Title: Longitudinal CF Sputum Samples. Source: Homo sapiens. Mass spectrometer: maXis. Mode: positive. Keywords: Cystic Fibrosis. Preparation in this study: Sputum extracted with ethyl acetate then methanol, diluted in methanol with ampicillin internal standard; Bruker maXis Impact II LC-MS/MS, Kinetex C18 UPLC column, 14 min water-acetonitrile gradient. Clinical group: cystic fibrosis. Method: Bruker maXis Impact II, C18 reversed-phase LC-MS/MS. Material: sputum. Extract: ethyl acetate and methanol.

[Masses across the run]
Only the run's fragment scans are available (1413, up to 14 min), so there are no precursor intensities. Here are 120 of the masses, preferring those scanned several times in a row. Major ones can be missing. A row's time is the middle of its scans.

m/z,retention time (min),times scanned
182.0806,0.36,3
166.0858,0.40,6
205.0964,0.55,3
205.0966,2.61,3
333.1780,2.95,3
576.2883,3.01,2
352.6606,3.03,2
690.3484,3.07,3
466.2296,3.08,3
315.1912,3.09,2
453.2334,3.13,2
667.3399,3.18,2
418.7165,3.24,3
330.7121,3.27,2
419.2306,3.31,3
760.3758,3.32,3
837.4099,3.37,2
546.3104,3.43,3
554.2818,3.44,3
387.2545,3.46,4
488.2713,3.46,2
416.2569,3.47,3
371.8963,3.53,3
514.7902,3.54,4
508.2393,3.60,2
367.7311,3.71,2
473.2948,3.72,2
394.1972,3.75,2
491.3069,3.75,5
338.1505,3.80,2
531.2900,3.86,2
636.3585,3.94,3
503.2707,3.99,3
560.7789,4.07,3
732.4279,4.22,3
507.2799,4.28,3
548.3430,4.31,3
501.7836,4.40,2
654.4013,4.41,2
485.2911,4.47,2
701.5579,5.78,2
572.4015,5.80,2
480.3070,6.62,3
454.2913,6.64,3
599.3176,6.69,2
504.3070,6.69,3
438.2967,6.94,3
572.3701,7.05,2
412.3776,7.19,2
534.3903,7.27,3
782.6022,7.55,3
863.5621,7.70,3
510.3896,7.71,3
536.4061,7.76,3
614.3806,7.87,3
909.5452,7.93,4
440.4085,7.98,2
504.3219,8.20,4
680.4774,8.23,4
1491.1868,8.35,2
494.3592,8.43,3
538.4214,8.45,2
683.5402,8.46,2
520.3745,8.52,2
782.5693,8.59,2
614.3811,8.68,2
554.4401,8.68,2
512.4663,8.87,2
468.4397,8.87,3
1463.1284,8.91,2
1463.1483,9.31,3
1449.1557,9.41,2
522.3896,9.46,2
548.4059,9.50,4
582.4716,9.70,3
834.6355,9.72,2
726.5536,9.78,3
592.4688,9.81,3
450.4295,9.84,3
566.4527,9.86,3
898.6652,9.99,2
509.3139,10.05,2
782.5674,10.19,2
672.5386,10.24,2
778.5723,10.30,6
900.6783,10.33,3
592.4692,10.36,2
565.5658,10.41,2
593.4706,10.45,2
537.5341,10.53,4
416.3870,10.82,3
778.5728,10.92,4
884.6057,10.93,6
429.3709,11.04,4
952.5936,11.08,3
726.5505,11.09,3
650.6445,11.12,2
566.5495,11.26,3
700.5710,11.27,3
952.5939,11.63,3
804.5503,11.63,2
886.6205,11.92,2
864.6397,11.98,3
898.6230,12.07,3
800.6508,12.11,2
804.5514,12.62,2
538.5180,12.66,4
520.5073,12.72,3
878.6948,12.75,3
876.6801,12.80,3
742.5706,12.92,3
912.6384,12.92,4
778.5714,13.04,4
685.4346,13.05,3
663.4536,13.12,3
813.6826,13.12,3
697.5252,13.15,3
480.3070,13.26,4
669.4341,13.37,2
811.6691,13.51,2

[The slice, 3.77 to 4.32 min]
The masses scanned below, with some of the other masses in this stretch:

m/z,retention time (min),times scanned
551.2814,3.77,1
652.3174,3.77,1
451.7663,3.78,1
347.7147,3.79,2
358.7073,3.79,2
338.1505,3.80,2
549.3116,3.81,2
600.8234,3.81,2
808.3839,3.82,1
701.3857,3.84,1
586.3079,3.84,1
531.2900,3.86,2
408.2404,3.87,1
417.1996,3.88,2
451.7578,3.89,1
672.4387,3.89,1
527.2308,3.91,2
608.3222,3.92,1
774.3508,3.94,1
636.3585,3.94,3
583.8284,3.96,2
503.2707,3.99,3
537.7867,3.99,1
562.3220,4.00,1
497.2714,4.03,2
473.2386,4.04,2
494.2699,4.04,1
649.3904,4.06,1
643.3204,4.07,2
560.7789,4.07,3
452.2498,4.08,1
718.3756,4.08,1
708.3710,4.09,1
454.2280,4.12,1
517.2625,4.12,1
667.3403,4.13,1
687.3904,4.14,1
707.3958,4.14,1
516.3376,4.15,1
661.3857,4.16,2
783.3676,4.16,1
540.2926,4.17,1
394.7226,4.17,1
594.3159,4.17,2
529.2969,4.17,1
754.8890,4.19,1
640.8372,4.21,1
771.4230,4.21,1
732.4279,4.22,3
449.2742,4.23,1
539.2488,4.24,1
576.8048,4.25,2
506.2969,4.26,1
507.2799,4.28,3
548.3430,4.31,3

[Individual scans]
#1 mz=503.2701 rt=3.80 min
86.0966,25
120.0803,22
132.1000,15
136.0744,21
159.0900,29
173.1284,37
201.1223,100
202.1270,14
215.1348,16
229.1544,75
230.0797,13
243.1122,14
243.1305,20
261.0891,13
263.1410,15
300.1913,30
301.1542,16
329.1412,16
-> Losses from the precursor: C8H13NO5 to 300.1913. By mass alone: 173.1284 C8H17N2O2+, 120.0803 C8H10N+, 86.0966 C5H12N+. Often a marker: 120.0803 (phenylalanine immonium), 86.0966 (leucine or isoleucine immonium); isomers are possible.

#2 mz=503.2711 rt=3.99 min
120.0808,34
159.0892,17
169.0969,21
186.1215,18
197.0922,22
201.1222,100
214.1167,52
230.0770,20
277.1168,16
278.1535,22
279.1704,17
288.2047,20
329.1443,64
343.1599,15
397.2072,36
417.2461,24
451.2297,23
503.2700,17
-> By mass alone: 169.0969 C8H13N2O2+, 120.0808 C8H10N+. Often a marker: 120.0808 (phenylalanine immonium); isomers are possible.

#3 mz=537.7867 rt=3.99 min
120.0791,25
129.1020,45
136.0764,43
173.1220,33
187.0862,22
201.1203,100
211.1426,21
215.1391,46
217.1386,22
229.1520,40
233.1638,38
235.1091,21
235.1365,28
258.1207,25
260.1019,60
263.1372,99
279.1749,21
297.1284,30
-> By mass alone: 129.1020 C6H13N2O+.

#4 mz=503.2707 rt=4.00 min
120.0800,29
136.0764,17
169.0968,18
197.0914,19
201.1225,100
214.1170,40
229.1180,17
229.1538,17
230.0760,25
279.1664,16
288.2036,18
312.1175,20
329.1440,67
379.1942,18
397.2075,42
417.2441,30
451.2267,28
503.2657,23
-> By mass alone: 169.0968 C8H13N2O2+, 120.0800 C8H10N+. Often a marker: 120.0800 (phenylalanine immonium); isomers are possible.

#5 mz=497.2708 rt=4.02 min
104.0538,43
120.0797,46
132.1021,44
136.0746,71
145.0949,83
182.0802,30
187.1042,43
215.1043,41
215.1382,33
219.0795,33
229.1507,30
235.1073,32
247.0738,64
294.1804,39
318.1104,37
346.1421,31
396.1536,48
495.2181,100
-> By mass alone: 132.1021 C6H14NO2+.

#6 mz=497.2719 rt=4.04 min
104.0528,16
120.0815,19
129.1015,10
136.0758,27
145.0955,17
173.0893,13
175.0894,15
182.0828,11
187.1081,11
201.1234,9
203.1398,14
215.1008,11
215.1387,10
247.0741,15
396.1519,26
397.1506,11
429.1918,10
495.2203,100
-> By mass alone: 136.0758 C8H10NO+, 129.1015 C6H13N2O+. Often a marker: 136.0758 (tyrosine immonium); isomers are possible.

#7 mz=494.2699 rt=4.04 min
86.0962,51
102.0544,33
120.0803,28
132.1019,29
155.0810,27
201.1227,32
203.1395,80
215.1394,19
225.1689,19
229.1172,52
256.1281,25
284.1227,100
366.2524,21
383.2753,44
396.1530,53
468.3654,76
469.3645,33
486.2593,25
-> By mass alone: 155.0810 C7H11N2O2+, 132.1019 C6H14NO2+, 120.0803 C8H10N+, 102.0544 C4H8NO2+, 86.0962 C5H12N+. Often a marker: 120.0803 (phenylalanine immonium), 86.0962 (leucine or isoleucine immonium); isomers are possible.

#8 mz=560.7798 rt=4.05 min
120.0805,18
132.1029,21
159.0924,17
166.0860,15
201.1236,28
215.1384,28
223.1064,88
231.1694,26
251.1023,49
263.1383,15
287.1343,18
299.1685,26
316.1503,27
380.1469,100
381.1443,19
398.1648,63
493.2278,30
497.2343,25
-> By mass alone: 166.0860 C9H12NO2+, 120.0805 C8H10N+. Often a marker: 120.0805 (phenylalanine immonium); isomers are possible.

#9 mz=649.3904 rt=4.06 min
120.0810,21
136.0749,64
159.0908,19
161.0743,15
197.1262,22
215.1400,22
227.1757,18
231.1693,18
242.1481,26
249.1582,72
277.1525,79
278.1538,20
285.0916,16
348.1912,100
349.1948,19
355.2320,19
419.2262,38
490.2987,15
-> [M+H]+ of C32H52N6O8; a weak lead is CC(C)CC(NC(=O)C(NC(=O)C(C)NC(=O)C(C)NC(=O)C(CC(C)C)NC(=O)C(N)Cc1ccc(O)cc1)C(C)C)C(=O)O or something close to it. (p = 0.51).
Peaks:
120.0810 C8H10N+
136.0749 C8H10NO+
159.0908 C10H11N2+
197.1262 C8H15N5O+•
227.1757 C12H23N2O2+
231.1693 C11H23N2O3+
242.1481 C9H18N6O2+•
249.1582 C14H21N2O2+
277.1525 C13H19N5O2+•
348.1912 C18H26N3O4+
419.2262 C18H33N3O8+•
490.2987 C22H42N4O8+•
Ranked candidates for C32H52N6O8 [M+H]+:
CC(C)CC(NC(=O)C(NC(=O)C(C)NC(=O)C(C)NC(=O)C(CC(C)C)NC(=O)C(N)Cc1ccc(O)cc1)C(C)C)C(=O)O (0.20)
not listed (0.80)

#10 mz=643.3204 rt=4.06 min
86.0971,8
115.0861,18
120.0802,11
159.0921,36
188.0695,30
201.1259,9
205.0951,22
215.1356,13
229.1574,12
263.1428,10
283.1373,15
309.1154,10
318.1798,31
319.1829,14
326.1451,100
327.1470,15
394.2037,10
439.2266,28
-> By mass alone: 120.0802 C8H10N+, 115.0861 C5H11N2O+.

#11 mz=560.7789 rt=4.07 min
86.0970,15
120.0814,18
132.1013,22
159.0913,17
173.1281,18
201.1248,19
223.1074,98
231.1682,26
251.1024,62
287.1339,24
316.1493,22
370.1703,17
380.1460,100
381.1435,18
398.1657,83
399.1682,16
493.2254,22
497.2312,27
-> By mass alone: 173.1281 C8H17N2O2+, 159.0913 C10H11N2+, 132.1013 C6H14NO2+. Often a marker: 159.0913 (tryptophan immonium); isomers are possible.

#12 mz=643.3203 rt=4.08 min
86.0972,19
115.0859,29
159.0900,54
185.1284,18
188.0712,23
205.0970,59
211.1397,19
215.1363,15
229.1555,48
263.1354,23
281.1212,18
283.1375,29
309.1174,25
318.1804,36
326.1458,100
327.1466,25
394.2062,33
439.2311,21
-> Best ion formula, uncertain: C30H43N8O8+. (p = 0.51).
Peaks:
115.0859 C5H11N2O+
185.1284 C9H17N2O2+
205.0970 C11H13N2O2+
211.1397 C6H19N4O4+
263.1354 C10H15N8O+
283.1375 C11H23O8+
318.1804 C17H24N3O3+
326.1458 C13H20N5O5+
439.2311 C23H35O8+

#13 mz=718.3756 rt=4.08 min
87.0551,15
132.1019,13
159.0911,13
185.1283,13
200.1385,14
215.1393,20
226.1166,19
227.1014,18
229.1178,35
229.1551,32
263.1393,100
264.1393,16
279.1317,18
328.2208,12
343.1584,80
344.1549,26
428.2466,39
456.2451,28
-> C34H52N7O10+; most likely C34H51N7O10 as [M+H]+. No structure assigned. A better scan would help confirm this. (p = 0.80).
Peaks:
87.0551 C3H7N2O+
132.1019 C6H14NO2+
159.0911 C10H11N2+
185.1283 C9H17N2O2+
200.1385 C9H18N3O2+
215.1393 C10H19N2O3+
226.1166 C8H14N6O2+•
227.1014 C10H15N2O4+
229.1178 C10H17N2O4+
229.1551 C11H21N2O3+
263.1393 C14H19N2O3+
328.2208 C14H28N6O3+•
343.1584 C13H27O10+
456.2451 C20H34N5O7+

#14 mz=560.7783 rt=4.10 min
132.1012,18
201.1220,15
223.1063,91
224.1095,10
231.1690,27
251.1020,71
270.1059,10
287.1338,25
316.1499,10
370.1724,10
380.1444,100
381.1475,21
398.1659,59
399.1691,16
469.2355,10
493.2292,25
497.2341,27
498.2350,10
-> By mass alone: 132.1012 C6H14NO2+.

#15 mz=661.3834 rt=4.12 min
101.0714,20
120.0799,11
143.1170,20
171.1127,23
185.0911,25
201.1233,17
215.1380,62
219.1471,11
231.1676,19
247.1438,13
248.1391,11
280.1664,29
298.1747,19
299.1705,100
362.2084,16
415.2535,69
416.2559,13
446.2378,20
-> By mass alone: 171.1127 C8H15N2O2+, 120.0799 C8H10N+.

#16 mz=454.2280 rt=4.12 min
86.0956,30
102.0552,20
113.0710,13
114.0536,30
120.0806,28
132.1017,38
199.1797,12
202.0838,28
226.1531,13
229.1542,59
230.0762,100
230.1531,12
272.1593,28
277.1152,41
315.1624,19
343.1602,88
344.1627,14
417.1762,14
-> By mass alone: 132.1017 C6H14NO2+, 120.0806 C8H10N+, 113.0710 C5H9N2O+, 102.0552 C4H8NO2+, 86.0956 C5H12N+. Often a marker: 120.0806 (phenylalanine immonium), 86.0956 (leucine or isoleucine immonium); isomers are possible.

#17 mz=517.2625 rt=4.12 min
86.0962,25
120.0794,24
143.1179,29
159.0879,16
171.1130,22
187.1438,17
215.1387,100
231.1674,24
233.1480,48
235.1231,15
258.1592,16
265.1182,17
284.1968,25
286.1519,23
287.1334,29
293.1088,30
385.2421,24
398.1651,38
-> By mass alone: 143.1179 C7H15N2O+, 86.0962 C5H12N+. Often a marker: 86.0962 (leucine or isoleucine immonium); isomers are possible.

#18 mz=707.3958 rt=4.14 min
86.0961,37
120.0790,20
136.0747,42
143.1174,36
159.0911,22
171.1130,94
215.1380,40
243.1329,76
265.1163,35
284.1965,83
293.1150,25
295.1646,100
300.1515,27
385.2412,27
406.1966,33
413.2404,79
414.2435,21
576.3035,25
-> [M+H]+ of C34H54N6O10; a weak lead is CC(C)CC(N)C(=O)NC(C(=O)NC(CCC(=O)O)C(=O)NC(C)C(=O)NC(CC(C)C)C(=O)NC(Cc1ccc(O)cc1)C(=O)O)C(C)C or something close to it. (p = 0.51).
Peaks:
86.0961 C5H12N+
136.0747 C8H10NO+
143.1174 C7H15N2O+
159.0911 C10H11N2+
171.1130 C8H15N2O2+
215.1380 C10H19N2O3+
243.1329 C11H19N2O4+
265.1163 C11H15N5O3+•
284.1965 C14H26N3O3+
295.1646 C15H23N2O4+
300.1515 C8H22N5O7+
406.1966 C20H28N3O6+

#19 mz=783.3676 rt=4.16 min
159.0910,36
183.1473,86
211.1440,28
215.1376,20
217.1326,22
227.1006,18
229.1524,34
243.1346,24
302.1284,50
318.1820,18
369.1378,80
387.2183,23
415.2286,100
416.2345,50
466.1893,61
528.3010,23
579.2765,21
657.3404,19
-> By mass alone: 159.0910 C10H11N2+. Often a marker: 159.0910 (tryptophan immonium); isomers are possible.

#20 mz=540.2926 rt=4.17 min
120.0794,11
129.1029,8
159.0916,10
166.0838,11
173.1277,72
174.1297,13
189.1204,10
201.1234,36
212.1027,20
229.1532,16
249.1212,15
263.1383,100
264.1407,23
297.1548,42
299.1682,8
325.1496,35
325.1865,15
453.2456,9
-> By mass alone: 173.1277 C8H17N2O2+, 159.0916 C10H11N2+.

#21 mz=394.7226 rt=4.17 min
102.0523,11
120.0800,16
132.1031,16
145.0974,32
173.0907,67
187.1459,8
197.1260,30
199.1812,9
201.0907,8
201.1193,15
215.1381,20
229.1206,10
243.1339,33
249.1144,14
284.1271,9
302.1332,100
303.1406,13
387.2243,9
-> By mass alone: 145.0974 C6H13N2O2+, 120.0800 C8H10N+. Often a marker: 120.0800 (phenylalanine immonium); isomers are possible.

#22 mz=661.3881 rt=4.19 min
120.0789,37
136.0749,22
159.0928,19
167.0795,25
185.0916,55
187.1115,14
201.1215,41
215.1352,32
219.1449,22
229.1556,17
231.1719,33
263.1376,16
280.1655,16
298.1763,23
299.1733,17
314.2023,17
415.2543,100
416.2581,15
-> C33H53N6O8+; most likely C33H52N6O8 as [M+H]+. No structure assigned. A better scan would help confirm this. (p = 0.70).
Peaks:
136.0749 C8H10NO+
167.0795 C6H9N5O+•
185.0916 C8H13N2O3+
187.1115 C13H15O+
219.1449 C8H19N4O3+
231.1719 C14H21N3+•
263.1376 C14H19N2O3+
280.1655 C14H22N3O3+
298.1763 C14H24N3O4+
299.1733 C16H21N5O+•
314.2023 C10H28N5O6+
415.2543 C19H35N4O6+

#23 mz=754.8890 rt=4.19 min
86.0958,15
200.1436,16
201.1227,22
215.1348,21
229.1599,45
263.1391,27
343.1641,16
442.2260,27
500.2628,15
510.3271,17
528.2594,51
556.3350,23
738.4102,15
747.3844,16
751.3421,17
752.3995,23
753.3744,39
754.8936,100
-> By mass alone: 86.0958 C5H12N+. Often a marker: 86.0958 (leucine or isoleucine immonium); isomers are possible.

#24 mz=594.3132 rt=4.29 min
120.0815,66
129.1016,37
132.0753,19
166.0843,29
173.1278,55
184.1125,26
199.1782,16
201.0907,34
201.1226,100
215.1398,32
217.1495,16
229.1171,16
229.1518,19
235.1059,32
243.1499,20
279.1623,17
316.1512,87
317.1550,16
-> By mass alone: 173.1278 C8H17N2O2+, 129.1016 C6H13N2O+.

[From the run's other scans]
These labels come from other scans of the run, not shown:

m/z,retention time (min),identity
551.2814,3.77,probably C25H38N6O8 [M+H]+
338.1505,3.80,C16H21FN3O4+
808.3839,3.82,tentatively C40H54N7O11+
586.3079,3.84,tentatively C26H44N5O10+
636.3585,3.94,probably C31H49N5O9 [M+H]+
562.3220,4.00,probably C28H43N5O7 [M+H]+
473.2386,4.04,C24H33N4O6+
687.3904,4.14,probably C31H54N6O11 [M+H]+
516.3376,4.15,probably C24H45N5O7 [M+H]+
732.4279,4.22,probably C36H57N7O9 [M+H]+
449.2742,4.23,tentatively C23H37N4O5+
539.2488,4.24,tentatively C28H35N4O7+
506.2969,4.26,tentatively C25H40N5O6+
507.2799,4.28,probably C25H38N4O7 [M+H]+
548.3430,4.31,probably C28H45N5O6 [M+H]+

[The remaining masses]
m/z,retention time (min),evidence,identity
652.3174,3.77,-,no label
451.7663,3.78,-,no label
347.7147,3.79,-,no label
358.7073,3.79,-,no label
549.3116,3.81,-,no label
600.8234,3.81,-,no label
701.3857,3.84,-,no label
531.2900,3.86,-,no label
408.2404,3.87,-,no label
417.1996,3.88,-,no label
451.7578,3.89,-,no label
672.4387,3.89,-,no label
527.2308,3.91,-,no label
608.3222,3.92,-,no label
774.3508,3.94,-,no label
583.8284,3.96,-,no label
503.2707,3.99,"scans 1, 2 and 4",no label
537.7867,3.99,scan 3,no label
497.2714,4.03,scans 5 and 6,no label
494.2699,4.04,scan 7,no label
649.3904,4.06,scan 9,"tentatively CC(C)CC(NC(=O)C(NC(=O)C(C)NC(=O)C(C)NC(=O)C(CC(C)C)NC(=O)C(N)Cc1ccc(O)cc1)C(C)C)C(=O)O or an isomer, C32H52N6O8 [M+H]+"
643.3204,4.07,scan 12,tentatively C30H43N8O8+
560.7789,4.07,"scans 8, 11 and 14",no label
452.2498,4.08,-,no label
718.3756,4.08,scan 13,probably C34H51N7O10 [M+H]+
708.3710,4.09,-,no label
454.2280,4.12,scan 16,no label
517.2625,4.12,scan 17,no label
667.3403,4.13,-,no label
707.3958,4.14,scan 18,"tentatively CC(C)CC(N)C(=O)NC(C(=O)NC(CCC(=O)O)C(=O)NC(C)C(=O)NC(CC(C)C)C(=O)NC(Cc1ccc(O)cc1)C(=O)O)C(C)C or an isomer, C34H54N6O10 [M+H]+"
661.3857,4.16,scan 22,probably C33H52N6O8 [M+H]+
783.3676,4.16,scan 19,no label
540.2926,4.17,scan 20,no label
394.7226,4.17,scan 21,no label
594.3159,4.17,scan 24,no label
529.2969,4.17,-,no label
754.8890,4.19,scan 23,no label
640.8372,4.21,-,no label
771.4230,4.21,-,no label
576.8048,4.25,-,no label